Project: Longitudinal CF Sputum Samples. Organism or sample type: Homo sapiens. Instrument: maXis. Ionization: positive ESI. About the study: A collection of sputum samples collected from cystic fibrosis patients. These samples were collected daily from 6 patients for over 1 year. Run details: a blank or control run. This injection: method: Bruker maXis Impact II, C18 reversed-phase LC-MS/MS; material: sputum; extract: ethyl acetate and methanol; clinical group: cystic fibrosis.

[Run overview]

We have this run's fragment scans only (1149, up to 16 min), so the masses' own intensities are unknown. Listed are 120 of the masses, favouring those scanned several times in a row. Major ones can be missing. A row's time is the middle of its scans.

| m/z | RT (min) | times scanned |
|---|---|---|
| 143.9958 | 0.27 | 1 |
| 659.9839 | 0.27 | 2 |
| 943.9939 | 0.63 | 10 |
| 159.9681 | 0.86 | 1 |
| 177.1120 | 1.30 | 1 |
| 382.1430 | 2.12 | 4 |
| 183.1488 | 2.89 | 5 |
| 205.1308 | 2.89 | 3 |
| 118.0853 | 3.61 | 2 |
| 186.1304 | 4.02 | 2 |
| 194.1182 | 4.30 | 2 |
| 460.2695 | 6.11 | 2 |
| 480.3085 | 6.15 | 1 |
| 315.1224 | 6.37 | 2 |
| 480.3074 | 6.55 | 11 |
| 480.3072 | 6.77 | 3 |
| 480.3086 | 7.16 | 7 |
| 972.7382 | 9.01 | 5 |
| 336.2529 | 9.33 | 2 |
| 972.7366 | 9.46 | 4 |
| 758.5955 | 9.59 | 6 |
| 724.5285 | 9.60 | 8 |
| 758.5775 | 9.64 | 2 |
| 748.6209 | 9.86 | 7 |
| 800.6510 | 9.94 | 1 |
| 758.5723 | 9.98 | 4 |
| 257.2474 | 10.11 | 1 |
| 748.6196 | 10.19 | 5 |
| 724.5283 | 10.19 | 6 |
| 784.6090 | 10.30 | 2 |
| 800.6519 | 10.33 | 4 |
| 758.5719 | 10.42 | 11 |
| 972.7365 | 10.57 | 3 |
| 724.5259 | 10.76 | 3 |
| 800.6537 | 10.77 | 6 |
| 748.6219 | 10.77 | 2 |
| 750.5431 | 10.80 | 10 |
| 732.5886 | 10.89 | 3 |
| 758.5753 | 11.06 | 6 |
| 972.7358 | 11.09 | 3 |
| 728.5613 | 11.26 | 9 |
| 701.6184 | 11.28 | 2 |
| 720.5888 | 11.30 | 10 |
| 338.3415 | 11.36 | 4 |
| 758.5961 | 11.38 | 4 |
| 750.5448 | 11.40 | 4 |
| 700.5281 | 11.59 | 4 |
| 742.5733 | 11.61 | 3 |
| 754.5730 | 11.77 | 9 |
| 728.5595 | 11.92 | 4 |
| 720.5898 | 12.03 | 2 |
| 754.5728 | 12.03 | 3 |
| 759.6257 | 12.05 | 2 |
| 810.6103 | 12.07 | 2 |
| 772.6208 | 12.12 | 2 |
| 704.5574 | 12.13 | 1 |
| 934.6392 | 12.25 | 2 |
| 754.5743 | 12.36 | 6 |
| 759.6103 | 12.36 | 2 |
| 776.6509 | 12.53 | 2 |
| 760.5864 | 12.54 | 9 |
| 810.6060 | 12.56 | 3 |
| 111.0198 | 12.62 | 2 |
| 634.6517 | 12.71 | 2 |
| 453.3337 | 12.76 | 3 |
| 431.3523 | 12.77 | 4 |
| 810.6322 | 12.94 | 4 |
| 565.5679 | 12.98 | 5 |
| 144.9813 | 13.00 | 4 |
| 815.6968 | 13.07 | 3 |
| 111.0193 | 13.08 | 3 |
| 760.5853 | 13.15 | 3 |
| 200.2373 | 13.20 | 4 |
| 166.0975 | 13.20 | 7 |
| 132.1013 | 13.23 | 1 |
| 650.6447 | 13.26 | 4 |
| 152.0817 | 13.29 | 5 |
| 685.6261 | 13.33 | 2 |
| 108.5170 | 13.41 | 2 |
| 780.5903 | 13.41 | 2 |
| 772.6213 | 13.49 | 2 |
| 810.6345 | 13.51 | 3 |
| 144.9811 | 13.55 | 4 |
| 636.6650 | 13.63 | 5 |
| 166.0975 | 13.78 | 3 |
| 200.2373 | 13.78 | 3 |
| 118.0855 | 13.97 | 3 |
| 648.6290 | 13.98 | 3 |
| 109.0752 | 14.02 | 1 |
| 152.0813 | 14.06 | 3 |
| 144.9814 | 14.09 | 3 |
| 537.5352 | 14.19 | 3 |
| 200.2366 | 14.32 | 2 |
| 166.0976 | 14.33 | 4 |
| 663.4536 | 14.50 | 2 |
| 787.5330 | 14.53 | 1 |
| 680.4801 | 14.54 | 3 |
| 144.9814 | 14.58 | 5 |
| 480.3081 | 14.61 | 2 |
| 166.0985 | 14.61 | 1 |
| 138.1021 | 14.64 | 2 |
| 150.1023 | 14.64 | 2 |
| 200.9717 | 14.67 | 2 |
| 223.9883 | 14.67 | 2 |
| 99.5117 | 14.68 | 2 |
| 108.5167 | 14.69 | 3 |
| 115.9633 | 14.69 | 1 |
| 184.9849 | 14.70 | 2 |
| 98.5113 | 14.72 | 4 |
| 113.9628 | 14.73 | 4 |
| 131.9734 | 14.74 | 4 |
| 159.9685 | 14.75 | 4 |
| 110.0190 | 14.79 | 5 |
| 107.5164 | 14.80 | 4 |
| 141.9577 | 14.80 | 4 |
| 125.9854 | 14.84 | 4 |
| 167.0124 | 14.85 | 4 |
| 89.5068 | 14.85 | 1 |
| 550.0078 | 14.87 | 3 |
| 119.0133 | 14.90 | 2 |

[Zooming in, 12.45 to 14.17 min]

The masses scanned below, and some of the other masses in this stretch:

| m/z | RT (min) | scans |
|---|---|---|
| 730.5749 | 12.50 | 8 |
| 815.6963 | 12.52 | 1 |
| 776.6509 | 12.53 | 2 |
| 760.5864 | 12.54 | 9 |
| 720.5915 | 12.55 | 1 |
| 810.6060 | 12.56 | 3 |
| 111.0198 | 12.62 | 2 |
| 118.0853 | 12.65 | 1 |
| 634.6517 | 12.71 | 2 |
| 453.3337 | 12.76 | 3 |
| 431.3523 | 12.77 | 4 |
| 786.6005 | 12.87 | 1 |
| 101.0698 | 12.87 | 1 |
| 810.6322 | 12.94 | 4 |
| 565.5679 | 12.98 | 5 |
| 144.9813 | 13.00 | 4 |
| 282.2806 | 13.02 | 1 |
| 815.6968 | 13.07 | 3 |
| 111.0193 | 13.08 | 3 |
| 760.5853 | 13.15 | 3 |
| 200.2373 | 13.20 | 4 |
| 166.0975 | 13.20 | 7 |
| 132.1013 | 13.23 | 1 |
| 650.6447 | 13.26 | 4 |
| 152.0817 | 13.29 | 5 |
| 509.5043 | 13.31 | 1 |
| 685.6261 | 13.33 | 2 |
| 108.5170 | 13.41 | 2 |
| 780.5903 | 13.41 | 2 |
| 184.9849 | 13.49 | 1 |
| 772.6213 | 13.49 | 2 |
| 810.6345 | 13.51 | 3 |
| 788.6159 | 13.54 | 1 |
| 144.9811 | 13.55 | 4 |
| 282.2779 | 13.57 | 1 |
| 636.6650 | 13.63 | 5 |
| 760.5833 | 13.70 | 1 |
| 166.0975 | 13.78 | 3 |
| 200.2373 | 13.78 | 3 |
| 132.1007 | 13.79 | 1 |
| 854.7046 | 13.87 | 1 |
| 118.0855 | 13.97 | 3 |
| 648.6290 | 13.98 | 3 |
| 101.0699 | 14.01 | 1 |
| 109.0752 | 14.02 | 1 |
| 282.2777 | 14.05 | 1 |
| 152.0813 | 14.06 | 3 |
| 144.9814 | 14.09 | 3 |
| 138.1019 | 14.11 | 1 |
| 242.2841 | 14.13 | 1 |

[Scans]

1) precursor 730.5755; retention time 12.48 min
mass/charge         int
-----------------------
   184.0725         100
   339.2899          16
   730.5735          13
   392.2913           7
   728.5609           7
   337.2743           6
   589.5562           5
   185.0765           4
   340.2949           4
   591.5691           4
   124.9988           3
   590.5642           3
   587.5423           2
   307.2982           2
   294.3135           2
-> Composition C41H81NO7P+; not identified further. Likely class: Glycerophospholipids.
Peaks: 730.5735 C41H81NO7P+ (precursor); 589.5562 C39H73O3+ loss of C2H8NO4P; 339.2899 C21H39O3+; 337.2743 C21H37O3+

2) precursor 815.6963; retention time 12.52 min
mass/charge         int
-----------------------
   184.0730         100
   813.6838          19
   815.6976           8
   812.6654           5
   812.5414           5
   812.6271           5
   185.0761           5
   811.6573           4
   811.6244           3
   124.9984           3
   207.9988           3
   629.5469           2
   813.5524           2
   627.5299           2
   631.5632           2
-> SM 42:1;O2, C47H95N2O6P, [M+H]+; sphingomyelin by its class-specific fragments.

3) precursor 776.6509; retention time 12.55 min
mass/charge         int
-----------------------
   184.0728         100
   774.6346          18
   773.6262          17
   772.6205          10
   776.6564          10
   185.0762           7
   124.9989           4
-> [M+H]+ of PC O-36:0, C44H90NO7P (rule-based lipid annotation).
Peaks: 776.6564 C44H91NO7P+ (precursor); 124.9989 C2H6O4P+

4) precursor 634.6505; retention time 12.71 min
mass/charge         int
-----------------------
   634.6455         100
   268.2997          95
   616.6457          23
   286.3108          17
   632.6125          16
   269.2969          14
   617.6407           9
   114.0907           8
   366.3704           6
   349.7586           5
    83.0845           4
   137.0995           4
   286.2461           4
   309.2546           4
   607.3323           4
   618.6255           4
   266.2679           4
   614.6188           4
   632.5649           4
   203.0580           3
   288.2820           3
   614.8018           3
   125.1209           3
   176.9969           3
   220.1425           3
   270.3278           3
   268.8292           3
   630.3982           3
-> C42H84NO2+; most likely C42H83NO2 as [M+H]+. No structure assigned.
Peaks: 634.6455 C42H84NO2+ (precursor); 366.3704 C24H48NO+; 286.3108 C18H40NO+; 268.2997 C18H38N+; 114.0907 C6H12NO+; 83.0845 C6H11+

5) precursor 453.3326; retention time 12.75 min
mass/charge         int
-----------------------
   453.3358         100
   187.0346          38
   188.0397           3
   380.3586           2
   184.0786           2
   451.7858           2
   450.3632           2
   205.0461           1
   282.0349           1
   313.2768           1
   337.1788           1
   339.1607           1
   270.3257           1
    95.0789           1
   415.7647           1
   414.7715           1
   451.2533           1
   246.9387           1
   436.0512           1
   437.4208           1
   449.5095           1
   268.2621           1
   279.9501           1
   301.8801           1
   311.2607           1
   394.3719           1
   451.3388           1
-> Ion formula probably C28H46NaO3+. Another ion of the same compound would help confirm this.
Peaks: 453.3358 C28H46NaO3+ (precursor); 187.0346 C9H8NaO3+

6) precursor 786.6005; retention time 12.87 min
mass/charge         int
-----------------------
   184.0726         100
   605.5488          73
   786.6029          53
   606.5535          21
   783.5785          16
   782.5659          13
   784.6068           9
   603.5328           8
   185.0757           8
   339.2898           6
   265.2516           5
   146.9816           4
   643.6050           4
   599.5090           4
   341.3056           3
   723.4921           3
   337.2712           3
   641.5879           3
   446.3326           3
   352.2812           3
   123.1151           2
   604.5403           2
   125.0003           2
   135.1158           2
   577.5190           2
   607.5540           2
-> Composition C44H85NO8P+; not identified further. Likely class: Glycerophospholipids.
Peaks: 786.6029 C44H85NO8P+ (precursor); 643.6050 C43H79O3+ loss of CH6NO5P; 605.5488 C39H73O4+ loss of C5H12NO4P; 603.5328 C39H71O4+ loss of C5H14NO4P; 339.2898 C21H39O3+; 265.2516 C18H33O+

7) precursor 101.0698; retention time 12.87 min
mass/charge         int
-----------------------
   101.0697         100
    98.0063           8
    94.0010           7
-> Ion formula probably C4H9N2O+. Possibly formed in the source.

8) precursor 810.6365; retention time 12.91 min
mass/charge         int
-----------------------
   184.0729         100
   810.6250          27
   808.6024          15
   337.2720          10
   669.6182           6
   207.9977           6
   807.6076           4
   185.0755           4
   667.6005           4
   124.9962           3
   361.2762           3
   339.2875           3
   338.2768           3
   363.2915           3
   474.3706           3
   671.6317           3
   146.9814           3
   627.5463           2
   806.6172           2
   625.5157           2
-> Composition C47H89NO7P+; not identified further. Likely class: Glycerophospholipids.
Peaks: 669.6182 C45H81O3+ loss of C2H8NO4P; 337.2720 C21H37O3+

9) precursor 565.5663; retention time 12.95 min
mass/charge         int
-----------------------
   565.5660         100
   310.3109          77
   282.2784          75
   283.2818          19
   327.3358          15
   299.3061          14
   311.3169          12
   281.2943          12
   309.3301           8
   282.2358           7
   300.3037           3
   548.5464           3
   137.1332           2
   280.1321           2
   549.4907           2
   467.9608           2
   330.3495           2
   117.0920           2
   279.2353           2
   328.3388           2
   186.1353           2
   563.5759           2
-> C36H73N2O2+; most likely C36H72N2O2 as [M+H]+. No structure assigned.
Possible structures for C36H72N2O2 [M+H]+ (probability): N-[2-(hexadecanoylamino)ethyl]octadecanamide, CCCCCCCCCCCCCCCCCC(=O)NCCNC(=O)CCCCCCCCCCCCCCC, p=53%; none of these, p=47%
Peaks: 565.5660 C36H73N2O2+ (precursor); 327.3358 C20H43N2O+; 310.3109 C20H40NO+; 299.3061 C18H39N2O+; 282.2784 C18H36NO+; 281.2943 C18H37N2+

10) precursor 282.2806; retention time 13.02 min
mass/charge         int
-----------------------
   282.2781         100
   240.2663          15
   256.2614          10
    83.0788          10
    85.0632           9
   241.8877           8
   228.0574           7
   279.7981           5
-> Composition C18H36NO+; not identified further. Possibly formed in the source.
Peaks: 282.2781 C18H36NO+ (precursor); 256.2614 C16H34NO+ loss of C2H2; 240.2663 C16H34N+ loss of C2H2O; 85.0632 C5H9O+ loss of C13H27N

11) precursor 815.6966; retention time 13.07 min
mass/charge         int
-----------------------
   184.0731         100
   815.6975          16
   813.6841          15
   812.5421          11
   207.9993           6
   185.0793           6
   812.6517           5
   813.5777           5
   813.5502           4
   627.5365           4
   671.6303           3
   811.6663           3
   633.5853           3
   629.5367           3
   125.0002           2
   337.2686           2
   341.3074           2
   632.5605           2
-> sphingomyelin; SM 42:1;O2; C47H95N2O6P; [M+H]+.
Peaks: 815.6975 C47H96N2O6P+ (precursor); 207.9993 C5H7NO6P+

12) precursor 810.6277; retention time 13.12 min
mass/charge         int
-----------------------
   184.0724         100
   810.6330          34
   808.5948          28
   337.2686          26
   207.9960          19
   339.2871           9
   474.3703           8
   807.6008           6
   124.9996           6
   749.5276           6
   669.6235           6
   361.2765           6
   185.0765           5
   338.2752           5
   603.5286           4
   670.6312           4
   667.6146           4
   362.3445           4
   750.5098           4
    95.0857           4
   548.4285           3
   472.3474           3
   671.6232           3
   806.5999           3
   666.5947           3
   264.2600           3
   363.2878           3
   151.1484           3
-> C47H89NO7P+; most likely C47H88NO7P as [M+H]+. No structure assigned. Likely class: Glycerophospholipids.
Peaks: 810.6330 C47H89NO7P+ (precursor); 667.6146 C42H84O3P+ loss of C5H5NO4; 474.3703 C26H53NO4P+; 339.2871 C21H39O3+; 124.9996 C2H6O4P+

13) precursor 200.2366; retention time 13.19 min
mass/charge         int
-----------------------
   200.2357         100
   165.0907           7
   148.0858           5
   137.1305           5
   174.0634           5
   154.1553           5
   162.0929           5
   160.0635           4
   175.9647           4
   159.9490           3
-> Ion formula probably C13H30N+.

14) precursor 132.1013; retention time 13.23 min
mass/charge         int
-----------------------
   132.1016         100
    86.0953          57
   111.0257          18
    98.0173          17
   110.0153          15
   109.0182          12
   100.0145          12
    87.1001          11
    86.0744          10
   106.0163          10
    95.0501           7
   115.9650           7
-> C6H14NO2+; most likely C6H13NO2 as [M+H]+. No structure assigned.

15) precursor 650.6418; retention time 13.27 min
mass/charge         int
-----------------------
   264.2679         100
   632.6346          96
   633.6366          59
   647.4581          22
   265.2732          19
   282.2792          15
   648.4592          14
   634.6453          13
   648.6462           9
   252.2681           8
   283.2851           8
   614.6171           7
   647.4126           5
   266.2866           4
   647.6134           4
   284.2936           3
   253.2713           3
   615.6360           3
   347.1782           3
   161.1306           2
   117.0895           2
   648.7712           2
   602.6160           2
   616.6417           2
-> The fragments point to ceramide: Cer 18:1;O2/24:0, C42H83NO3, [M+H]+.
Peaks: 632.6346 C42H82NO2+ loss of H2O; 614.6171 C42H80NO+ loss of 2 H2O; 282.2792 C18H36NO+; 264.2679 C18H34N+; 252.2681 C17H34N+

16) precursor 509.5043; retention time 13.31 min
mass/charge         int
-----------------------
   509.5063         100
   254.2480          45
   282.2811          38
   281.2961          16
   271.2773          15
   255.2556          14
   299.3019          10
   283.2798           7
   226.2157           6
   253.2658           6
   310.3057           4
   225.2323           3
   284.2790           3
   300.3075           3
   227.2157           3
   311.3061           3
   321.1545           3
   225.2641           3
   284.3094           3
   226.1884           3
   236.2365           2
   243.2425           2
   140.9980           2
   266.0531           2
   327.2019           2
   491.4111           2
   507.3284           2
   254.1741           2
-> C32H65N2O2+; most likely C32H64N2O2 as [M+H]+. No structure assigned. Likely class: Fatty Acyls.
Possible structures for C32H64N2O2 [M+H]+ (probability): N-[2-(tetradecanoylamino)ethyl]hexadecanamide, CCCCCCCCCCCCCCCC(=O)NCCNC(=O)CCCCCCCCCCCCC, p=50%; none of these, p=50%
Peaks: 509.5063 C32H65N2O2+ (precursor); 311.3061 C19H39N2O+ loss of C13H26O; 281.2961 C18H37N2+; 254.2480 C16H32NO+; 243.2425 C14H31N2O+; 236.2365 C16H30N+; 226.2157 C14H28NO+; 225.2323 C14H29N2+

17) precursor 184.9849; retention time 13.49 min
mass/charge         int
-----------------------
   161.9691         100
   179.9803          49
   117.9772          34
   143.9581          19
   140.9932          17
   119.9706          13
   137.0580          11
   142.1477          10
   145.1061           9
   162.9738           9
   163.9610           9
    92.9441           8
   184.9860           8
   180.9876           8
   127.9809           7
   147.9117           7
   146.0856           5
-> Likely inorganic or metal-containing ion.

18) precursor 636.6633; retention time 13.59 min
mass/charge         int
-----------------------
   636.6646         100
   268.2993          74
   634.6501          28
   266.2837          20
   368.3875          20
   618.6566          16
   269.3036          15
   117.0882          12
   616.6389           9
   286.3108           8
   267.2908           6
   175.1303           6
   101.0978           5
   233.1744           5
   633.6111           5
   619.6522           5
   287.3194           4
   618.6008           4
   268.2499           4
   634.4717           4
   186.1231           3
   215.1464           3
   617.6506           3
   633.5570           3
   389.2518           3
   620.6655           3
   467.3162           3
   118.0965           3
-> C42H86NO2+; most likely C42H85NO2 as [M+H]+. No structure assigned.
Possible structures for C42H85NO2 [M+H]+ (probability): N-[(2S,3R)-3-hydroxyoctadecan-2-yl]tetracosanamide, CCCCCCCCCCCCCCCCCCCCCCCC(=O)NC(C)C(O)CCCCCCCCCCCCCCC, p=19%; N-(1-hydroxyoctadecan-2-yl)tetracosanamide, CCCCCCCCCCCCCCCCCCCCCCCC(=O)NC(CO)CCCCCCCCCCCCCCCC, p=7%; none of these, p=74%
Peaks: 636.6646 C42H86NO2+ (precursor); 618.6566 C42H84NO+ loss of H2O; 368.3875 C24H50NO+; 286.3108 C18H40NO+; 268.2993 C18H38N+; 266.2837 C18H36N+

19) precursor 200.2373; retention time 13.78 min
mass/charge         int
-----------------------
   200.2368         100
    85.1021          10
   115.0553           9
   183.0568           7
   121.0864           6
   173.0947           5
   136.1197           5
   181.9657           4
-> Ion formula probably C13H30N+.

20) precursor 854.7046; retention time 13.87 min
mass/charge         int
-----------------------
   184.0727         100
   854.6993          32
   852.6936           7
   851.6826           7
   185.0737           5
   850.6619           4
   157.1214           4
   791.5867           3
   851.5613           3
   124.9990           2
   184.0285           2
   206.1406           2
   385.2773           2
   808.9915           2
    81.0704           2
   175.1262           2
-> C50H97NO7P+; most likely C50H96NO7P as [M+H]+. No structure assigned.

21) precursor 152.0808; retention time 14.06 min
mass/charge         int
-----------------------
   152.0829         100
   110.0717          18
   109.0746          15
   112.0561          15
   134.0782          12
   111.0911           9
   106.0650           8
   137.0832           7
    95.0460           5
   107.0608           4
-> Ion formula probably C7H10N3O+.

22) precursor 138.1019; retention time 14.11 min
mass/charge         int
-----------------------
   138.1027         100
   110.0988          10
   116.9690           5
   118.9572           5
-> Ion formula probably C7H12N3+. A better scan would help confirm this.

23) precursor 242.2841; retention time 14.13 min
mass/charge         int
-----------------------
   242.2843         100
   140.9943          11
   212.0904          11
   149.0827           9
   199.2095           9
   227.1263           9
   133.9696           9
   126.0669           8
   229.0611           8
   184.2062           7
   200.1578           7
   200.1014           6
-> Ion formula probably C16H36N+.

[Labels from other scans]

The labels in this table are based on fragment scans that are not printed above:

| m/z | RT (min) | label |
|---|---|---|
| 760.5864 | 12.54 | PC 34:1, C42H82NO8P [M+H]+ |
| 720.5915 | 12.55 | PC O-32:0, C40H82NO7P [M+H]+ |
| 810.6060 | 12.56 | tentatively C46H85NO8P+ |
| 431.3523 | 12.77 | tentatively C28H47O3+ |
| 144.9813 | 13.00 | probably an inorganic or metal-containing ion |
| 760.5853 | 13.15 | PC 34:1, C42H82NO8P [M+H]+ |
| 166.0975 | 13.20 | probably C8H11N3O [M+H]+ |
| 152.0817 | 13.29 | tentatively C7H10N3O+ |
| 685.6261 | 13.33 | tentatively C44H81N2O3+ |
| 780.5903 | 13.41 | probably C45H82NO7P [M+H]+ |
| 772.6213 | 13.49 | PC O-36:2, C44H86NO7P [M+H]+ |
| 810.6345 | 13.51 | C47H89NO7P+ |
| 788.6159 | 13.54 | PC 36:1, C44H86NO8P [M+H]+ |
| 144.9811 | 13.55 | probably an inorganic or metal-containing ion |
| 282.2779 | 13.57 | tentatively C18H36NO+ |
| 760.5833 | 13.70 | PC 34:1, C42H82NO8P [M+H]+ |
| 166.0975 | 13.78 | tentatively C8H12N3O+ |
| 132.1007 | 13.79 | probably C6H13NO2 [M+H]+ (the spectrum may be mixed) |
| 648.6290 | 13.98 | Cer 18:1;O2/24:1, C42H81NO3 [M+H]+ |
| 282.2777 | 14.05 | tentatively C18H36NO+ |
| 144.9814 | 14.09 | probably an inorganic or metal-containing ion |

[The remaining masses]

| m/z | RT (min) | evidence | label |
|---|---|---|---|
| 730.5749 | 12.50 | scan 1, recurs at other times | C41H81NO7P+ (perhaps background, or a peak's tail) |
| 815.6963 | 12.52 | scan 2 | SM 42:1;O2, C47H95N2O6P [M+H]+ |
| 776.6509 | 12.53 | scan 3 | PC O-36:0, C44H90NO7P [M+H]+ |
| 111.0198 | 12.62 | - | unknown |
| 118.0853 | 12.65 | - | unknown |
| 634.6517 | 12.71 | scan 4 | probably C42H83NO2 [M+H]+ |
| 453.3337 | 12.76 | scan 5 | tentatively C28H46NaO3+ |
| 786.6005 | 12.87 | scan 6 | C44H85NO8P+ |
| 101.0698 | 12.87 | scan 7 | tentatively C4H9N2O+ |
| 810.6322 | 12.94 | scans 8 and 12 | probably C47H88NO7P [M+H]+ |
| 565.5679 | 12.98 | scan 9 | probably C36H72N2O2 [M+H]+ |
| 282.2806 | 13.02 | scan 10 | probably C18H36NO+ |
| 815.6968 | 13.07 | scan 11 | SM 42:1;O2, C47H95N2O6P [M+H]+ |
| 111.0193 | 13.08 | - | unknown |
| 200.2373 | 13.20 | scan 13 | tentatively C13H30N+ |
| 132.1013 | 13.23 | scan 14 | probably C6H13NO2 [M+H]+ |
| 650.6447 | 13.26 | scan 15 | Cer 18:1;O2/24:0, C42H83NO3 [M+H]+ |
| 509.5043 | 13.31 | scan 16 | probably C32H64N2O2 [M+H]+ |
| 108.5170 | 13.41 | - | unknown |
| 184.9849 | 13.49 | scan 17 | probably an inorganic or metal-containing ion |
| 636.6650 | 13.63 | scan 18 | probably C42H85NO2 [M+H]+ |
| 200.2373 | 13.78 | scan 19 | tentatively C13H30N+ |
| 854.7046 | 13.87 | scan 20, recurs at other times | probably C50H96NO7P [M+H]+ (perhaps background, or a peak's tail) |
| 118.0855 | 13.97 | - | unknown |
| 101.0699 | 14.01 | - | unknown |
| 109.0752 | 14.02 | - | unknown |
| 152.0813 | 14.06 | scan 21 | tentatively C7H10N3O+ |
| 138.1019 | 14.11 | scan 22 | tentatively C7H12N3+ |
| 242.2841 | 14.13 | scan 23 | tentatively C16H36N+ |